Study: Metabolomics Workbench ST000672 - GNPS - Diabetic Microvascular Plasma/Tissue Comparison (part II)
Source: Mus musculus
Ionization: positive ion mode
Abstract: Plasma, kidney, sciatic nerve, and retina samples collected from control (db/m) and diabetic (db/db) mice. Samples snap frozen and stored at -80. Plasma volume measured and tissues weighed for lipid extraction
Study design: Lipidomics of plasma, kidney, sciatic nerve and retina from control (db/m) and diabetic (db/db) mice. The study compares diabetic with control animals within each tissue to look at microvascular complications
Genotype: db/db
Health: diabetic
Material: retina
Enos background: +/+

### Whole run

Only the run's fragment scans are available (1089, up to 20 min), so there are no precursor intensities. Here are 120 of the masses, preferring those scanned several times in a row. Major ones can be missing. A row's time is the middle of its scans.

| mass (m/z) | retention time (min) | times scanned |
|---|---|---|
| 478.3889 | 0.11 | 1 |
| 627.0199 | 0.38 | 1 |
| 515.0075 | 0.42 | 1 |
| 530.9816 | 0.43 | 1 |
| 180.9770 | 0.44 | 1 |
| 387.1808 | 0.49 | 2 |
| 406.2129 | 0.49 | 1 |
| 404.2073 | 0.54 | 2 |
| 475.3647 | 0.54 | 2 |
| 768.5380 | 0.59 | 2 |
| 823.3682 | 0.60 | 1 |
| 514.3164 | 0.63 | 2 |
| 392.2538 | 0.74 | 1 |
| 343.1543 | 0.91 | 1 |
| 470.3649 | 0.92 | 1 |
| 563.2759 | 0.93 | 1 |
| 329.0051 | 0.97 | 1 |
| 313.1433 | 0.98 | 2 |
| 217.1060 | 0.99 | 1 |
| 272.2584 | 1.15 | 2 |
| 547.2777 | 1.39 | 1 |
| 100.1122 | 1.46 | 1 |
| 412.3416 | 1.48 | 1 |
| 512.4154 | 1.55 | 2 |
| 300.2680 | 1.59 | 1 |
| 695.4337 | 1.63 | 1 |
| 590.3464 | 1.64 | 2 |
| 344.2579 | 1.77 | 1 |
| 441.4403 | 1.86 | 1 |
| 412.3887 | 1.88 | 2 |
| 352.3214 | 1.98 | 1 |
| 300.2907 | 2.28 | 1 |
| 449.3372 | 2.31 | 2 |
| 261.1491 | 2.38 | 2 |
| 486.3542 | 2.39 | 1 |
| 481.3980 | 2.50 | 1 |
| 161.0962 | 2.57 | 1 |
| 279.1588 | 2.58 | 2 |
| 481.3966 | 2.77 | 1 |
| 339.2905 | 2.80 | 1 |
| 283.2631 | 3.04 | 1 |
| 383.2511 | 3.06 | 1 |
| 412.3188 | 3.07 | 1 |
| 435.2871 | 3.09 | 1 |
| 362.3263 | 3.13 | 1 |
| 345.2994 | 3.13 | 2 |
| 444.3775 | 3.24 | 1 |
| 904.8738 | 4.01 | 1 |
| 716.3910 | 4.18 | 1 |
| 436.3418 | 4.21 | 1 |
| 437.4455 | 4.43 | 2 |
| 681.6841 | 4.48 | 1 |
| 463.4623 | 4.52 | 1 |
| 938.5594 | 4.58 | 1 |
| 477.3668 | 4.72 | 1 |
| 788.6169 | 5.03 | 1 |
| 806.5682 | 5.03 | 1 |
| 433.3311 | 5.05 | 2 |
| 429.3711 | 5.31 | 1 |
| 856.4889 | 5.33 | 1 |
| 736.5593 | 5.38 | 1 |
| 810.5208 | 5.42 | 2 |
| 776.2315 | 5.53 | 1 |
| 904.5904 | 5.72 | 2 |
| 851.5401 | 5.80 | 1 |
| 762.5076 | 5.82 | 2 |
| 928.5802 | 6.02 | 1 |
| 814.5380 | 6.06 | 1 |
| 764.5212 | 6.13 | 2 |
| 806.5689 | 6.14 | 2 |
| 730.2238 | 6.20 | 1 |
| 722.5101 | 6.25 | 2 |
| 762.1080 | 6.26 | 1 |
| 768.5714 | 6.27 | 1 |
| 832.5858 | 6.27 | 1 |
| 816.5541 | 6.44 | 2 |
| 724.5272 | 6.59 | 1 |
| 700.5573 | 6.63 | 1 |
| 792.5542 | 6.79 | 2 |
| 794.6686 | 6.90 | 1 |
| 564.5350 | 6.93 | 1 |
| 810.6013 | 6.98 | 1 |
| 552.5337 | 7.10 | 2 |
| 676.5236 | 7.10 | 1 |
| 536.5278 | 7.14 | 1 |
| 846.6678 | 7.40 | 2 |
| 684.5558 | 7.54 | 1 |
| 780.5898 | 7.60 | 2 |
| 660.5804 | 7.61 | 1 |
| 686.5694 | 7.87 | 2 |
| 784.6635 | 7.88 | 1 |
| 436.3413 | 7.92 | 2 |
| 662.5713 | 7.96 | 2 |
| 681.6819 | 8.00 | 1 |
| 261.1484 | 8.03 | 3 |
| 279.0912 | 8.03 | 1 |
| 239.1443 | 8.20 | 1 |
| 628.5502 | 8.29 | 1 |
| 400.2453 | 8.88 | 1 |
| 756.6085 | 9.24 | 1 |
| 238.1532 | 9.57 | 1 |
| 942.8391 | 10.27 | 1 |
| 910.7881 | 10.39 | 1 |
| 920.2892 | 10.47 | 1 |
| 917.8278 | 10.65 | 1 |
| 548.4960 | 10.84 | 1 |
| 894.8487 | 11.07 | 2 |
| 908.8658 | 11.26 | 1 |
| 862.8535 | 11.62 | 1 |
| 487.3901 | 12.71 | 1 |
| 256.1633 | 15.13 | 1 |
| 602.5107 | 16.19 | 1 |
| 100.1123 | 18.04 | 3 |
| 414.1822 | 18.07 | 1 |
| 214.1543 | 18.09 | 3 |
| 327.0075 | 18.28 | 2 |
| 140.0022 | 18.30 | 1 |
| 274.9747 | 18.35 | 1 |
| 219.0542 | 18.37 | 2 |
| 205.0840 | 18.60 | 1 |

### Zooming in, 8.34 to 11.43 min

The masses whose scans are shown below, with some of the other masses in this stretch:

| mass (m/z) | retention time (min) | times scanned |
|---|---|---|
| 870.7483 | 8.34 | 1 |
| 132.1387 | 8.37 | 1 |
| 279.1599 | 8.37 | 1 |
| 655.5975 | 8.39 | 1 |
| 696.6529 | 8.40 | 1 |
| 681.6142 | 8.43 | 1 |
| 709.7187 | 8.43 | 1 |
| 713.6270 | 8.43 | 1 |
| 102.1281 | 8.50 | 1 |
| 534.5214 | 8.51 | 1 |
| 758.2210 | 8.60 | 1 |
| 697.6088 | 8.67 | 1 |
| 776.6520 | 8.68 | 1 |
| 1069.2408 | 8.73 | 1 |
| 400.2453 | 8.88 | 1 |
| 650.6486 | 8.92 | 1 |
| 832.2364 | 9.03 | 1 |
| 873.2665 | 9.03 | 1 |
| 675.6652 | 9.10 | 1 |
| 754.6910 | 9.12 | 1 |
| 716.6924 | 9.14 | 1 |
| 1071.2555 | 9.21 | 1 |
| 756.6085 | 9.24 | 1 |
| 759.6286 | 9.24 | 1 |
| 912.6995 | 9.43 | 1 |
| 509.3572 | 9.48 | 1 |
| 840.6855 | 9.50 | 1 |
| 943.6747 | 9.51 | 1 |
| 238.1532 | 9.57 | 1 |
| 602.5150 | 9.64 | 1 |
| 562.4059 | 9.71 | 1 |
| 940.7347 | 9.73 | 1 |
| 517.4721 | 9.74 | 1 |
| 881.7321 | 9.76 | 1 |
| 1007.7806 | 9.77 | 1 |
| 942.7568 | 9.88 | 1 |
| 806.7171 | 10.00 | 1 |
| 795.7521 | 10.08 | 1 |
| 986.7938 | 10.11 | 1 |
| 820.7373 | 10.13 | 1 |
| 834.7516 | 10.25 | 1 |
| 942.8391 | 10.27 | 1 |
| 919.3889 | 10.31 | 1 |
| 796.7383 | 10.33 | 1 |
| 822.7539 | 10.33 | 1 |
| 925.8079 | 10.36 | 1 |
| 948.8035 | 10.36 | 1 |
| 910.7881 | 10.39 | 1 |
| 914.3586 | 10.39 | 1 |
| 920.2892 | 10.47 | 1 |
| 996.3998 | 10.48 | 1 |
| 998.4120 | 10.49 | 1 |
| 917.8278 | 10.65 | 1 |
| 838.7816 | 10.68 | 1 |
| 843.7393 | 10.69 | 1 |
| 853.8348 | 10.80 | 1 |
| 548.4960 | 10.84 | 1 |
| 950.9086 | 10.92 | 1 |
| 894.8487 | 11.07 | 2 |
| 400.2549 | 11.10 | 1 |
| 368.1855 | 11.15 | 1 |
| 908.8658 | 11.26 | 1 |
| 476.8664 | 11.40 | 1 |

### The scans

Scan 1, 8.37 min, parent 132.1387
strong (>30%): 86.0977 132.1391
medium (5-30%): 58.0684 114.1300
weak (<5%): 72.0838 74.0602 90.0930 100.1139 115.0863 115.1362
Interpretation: Best ion formula, uncertain: C7H18NO+. This scan alone may not settle the call.

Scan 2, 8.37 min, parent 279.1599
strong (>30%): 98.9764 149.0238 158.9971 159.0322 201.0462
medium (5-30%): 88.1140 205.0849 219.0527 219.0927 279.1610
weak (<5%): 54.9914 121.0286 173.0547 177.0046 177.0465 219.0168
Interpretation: Best ion formula, uncertain: C16H23O4+. Possibly formed in the source. Some main peaks are unassigned, so the spectrum may be mixed.

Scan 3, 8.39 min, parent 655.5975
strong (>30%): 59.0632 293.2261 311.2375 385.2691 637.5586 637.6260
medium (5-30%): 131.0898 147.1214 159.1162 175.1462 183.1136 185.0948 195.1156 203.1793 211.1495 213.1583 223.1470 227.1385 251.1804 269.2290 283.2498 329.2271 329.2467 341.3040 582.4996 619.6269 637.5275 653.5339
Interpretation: Best ion formula, uncertain: C39H79N2O5+. This ion alone may not settle the call.

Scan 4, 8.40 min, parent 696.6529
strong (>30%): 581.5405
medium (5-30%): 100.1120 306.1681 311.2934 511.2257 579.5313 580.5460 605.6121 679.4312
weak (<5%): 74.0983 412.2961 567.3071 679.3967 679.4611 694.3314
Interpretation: Best ion formula, uncertain: C43H86NO5+.
Peak formulas, by exact mass: 580.5460 = C40H70NO+; 311.2934 = C20H39O2+; 100.1120 = C6H14N+

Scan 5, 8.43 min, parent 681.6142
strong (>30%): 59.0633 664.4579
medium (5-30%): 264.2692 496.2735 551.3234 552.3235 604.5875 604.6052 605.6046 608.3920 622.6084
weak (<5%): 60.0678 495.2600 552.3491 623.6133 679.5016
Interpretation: Composition C41H81N2O5+; not identified further. This ion alone may not settle the call.

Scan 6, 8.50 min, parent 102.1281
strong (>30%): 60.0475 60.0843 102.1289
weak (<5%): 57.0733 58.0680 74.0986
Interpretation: Best ion formula, uncertain: C6H16N+.

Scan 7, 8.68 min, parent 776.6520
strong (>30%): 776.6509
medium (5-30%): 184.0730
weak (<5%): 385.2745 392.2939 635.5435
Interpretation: Likely formula C44H90NO7P ([M+H]+, ion C44H91NO7P+).
Peak formulas, by exact mass: 776.6509 = C44H91NO7P+ precursor; 184.0730 = C5H15NO4P+

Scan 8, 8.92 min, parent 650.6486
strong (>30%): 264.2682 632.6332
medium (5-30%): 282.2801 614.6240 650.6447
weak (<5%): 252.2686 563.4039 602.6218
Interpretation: Likely formula C42H83NO3 ([M+H]+, ion C42H84NO3+). Class: Sphingolipids.
Peak formulas, by exact mass: 650.6447 = C42H84NO3+ precursor; 632.6332 = C42H82NO2+ loss of H2O; 614.6240 = C42H80NO+ loss of 2 H2O; 282.2801 = C18H36NO+; 264.2682 = C18H34N+

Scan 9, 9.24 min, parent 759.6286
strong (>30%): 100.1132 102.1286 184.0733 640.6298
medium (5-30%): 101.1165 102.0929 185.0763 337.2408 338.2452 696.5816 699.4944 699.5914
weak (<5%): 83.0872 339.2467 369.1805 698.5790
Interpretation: By mass alone: 102.1286 C6H16N+, 100.1132 C6H14N+.

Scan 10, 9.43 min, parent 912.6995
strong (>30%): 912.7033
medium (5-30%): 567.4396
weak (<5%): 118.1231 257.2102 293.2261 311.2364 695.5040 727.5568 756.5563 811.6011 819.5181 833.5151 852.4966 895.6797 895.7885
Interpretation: Best ion formula, uncertain: C59H94NO6+.
Peak formulas, by exact mass: 912.7033 = C59H94NO6+ precursor; 895.6797 = C59H91O6+ loss of NH3; 727.5568 = C48H73NO4+•; 695.5040 = C47H67O4+; 567.4396 = C37H59O4+; 311.2364 = C22H31O+; 257.2102 = C15H29O3+

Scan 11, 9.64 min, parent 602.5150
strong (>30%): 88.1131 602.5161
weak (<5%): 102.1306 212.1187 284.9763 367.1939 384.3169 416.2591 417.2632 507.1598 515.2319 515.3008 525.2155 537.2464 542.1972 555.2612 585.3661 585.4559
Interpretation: Tentative formulas, best first: C38H68NO4+, score 0.09. By mass alone: 88.1131 C5H14N+.

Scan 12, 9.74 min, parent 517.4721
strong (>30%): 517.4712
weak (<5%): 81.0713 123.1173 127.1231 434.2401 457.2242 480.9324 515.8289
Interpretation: By mass alone: 127.1231 C7H15N2+, 123.1173 C9H15+.

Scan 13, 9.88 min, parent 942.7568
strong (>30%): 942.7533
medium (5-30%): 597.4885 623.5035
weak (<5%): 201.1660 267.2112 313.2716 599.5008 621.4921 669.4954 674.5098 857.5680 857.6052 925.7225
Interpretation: Composition C61H100NO6+; not identified further. Class: Glycerolipids.
Peak formulas, by exact mass: 942.7533 = C61H100NO6+ precursor; 669.4954 = C41H67NO6+•; 623.5035 = C41H67O4+; 599.5008 = C39H67O4+; 597.4885 = C39H65O4+; 267.2112 = C20H27+

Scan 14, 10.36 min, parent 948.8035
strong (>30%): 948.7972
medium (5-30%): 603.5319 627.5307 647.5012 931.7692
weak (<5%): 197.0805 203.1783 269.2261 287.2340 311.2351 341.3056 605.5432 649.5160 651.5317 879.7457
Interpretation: Composition C61H106NO6+; not identified further.
Peak formulas, by exact mass: 948.7972 = C61H106NO6+ precursor; 879.7457 = C57H99O6+ loss of C4H7N; 651.5317 = C43H71O4+; 649.5160 = C43H69O4+; 647.5012 = C43H67O4+; 603.5319 = C39H71O4+; 341.3056 = C21H41O3+; 269.2261 = C20H29+; 203.1783 = C15H23+; 197.0805 = C10H13O4+

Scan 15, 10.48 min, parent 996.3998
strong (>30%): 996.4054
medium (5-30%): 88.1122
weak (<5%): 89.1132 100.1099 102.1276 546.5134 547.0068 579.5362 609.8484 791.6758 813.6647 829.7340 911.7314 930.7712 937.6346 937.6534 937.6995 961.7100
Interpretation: By mass alone: 102.1276 C6H16N+, 88.1122 C5H14N+.

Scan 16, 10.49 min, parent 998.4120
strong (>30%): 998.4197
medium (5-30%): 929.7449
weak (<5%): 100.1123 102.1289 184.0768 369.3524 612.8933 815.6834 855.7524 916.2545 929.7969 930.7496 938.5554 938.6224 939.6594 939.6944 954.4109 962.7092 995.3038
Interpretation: By mass alone: 102.1289 C6H16N+, 100.1123 C6H14N+.

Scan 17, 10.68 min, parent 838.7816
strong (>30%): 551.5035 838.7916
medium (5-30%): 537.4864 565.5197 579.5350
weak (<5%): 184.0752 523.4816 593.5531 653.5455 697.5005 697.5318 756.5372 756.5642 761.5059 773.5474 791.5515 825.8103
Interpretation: Lipid: TG 49:0 (C52H100O6, [M+NH4]+).
Peak formulas, by exact mass: 838.7916 = C52H104NO6+ precursor; 579.5350 = C37H71O4+; 565.5197 = C36H69O4+; 551.5035 = C35H67O4+; 537.4864 = C34H65O4+

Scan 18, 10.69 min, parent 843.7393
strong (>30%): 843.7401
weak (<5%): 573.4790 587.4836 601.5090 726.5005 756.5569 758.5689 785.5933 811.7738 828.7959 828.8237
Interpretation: Appears at about the same time as scan 17, and the two masses fit one molecule, C52H100O6, as [M+NH4]+ there and [M+Na]+ here. The ion is then C52H100NaO6+.

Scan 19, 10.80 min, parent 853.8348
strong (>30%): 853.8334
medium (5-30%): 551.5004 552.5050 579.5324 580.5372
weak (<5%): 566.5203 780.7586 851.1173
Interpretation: Best ion formula, uncertain: C53H109N2O5+. This ion alone may not settle the call.

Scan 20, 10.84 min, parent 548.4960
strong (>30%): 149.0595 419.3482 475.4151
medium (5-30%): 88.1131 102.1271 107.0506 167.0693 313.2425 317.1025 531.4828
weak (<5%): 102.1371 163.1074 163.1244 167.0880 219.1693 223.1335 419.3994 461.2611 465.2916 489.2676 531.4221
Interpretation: By mass alone: 102.1271 C6H16N+, 88.1131 C5H14N+.

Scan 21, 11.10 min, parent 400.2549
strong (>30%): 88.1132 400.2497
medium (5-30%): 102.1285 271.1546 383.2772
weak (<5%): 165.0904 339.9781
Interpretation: Tentative formulas, best first: C17H38NO9+, score 0.23. By mass alone: 102.1285 C6H16N+, 88.1132 C5H14N+.

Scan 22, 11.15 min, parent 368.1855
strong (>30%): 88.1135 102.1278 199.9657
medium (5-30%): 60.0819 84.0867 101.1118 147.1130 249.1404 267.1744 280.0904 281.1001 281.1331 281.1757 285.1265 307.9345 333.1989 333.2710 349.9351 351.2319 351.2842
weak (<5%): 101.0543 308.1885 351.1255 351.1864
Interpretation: By mass alone: 102.1278 C6H16N+, 60.0819 C3H10N+.

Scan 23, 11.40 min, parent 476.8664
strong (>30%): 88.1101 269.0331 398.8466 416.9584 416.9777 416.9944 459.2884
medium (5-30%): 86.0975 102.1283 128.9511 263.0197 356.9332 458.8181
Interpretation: By mass alone: 102.1283 C6H16N+, 86.0975 C5H12N+. Possible markers: 86.0975 (leucine or isoleucine immonium).

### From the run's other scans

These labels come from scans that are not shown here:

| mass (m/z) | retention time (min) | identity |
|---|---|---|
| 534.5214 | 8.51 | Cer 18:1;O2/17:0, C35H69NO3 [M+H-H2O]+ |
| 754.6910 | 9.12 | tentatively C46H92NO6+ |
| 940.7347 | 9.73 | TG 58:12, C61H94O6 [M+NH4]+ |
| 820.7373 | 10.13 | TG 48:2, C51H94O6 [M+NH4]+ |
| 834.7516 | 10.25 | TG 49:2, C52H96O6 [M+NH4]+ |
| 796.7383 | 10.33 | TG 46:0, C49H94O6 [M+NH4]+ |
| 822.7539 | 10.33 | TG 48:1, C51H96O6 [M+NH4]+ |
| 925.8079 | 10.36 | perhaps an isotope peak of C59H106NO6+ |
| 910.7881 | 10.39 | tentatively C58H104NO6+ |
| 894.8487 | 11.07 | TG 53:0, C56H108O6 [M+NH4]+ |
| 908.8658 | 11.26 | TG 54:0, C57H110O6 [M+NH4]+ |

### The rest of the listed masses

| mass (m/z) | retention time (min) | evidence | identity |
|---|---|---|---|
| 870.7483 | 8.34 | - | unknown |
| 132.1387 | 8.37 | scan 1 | tentatively C7H18NO+ |
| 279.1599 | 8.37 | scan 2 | tentatively C16H23O4+ (the spectrum may be mixed) |
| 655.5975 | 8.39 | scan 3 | tentatively C39H79N2O5+ |
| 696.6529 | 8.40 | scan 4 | tentatively C43H86NO5+ |
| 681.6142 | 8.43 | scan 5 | probably C41H81N2O5+ |
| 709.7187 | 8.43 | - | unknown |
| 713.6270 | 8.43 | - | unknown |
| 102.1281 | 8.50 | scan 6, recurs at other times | tentatively C6H16N+ (perhaps background, or a peak's tail) |
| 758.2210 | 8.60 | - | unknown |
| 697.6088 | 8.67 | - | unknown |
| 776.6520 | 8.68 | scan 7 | probably C44H90NO7P [M+H]+ |
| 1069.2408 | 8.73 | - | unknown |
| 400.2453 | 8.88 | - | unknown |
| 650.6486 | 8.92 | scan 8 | probably C42H83NO3 [M+H]+ |
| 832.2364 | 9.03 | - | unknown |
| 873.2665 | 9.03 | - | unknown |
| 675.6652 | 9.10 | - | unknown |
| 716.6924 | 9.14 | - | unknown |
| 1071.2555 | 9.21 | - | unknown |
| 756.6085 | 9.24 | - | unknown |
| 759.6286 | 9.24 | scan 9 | unknown |
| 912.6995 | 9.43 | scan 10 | tentatively C59H94NO6+ |
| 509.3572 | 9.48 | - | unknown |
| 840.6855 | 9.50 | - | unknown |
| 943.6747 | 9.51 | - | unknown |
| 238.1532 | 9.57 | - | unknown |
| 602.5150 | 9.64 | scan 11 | unknown |
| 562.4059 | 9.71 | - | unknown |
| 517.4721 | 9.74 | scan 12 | unknown |
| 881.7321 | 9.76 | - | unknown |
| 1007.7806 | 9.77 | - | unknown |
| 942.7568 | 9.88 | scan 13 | C61H100NO6+ |
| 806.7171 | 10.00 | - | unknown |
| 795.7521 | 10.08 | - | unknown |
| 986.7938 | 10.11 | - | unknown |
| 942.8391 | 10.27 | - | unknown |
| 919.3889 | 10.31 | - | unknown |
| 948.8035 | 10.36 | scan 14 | C61H106NO6+ |
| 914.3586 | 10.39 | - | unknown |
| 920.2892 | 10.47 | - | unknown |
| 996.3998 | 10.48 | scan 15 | unknown |
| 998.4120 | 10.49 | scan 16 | unknown |
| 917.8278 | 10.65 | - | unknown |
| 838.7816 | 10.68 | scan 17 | TG 49:0, C52H100O6 [M+NH4]+ |
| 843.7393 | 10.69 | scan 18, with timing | probably [M+Na]+ of the molecule that gives 838.7816 (TG 49:0) |
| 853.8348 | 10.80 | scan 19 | tentatively C53H109N2O5+ |
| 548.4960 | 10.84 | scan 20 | unknown |
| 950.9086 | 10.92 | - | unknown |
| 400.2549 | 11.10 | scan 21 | unknown |
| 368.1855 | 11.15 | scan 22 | unknown |
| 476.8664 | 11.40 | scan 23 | unknown |

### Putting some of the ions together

- At 10.68 min, 2 masses probably come from one molecule, TG 49:0 (C52H100O6): 838.7816 [M+NH4]+ and 843.7393 [M+Na]+.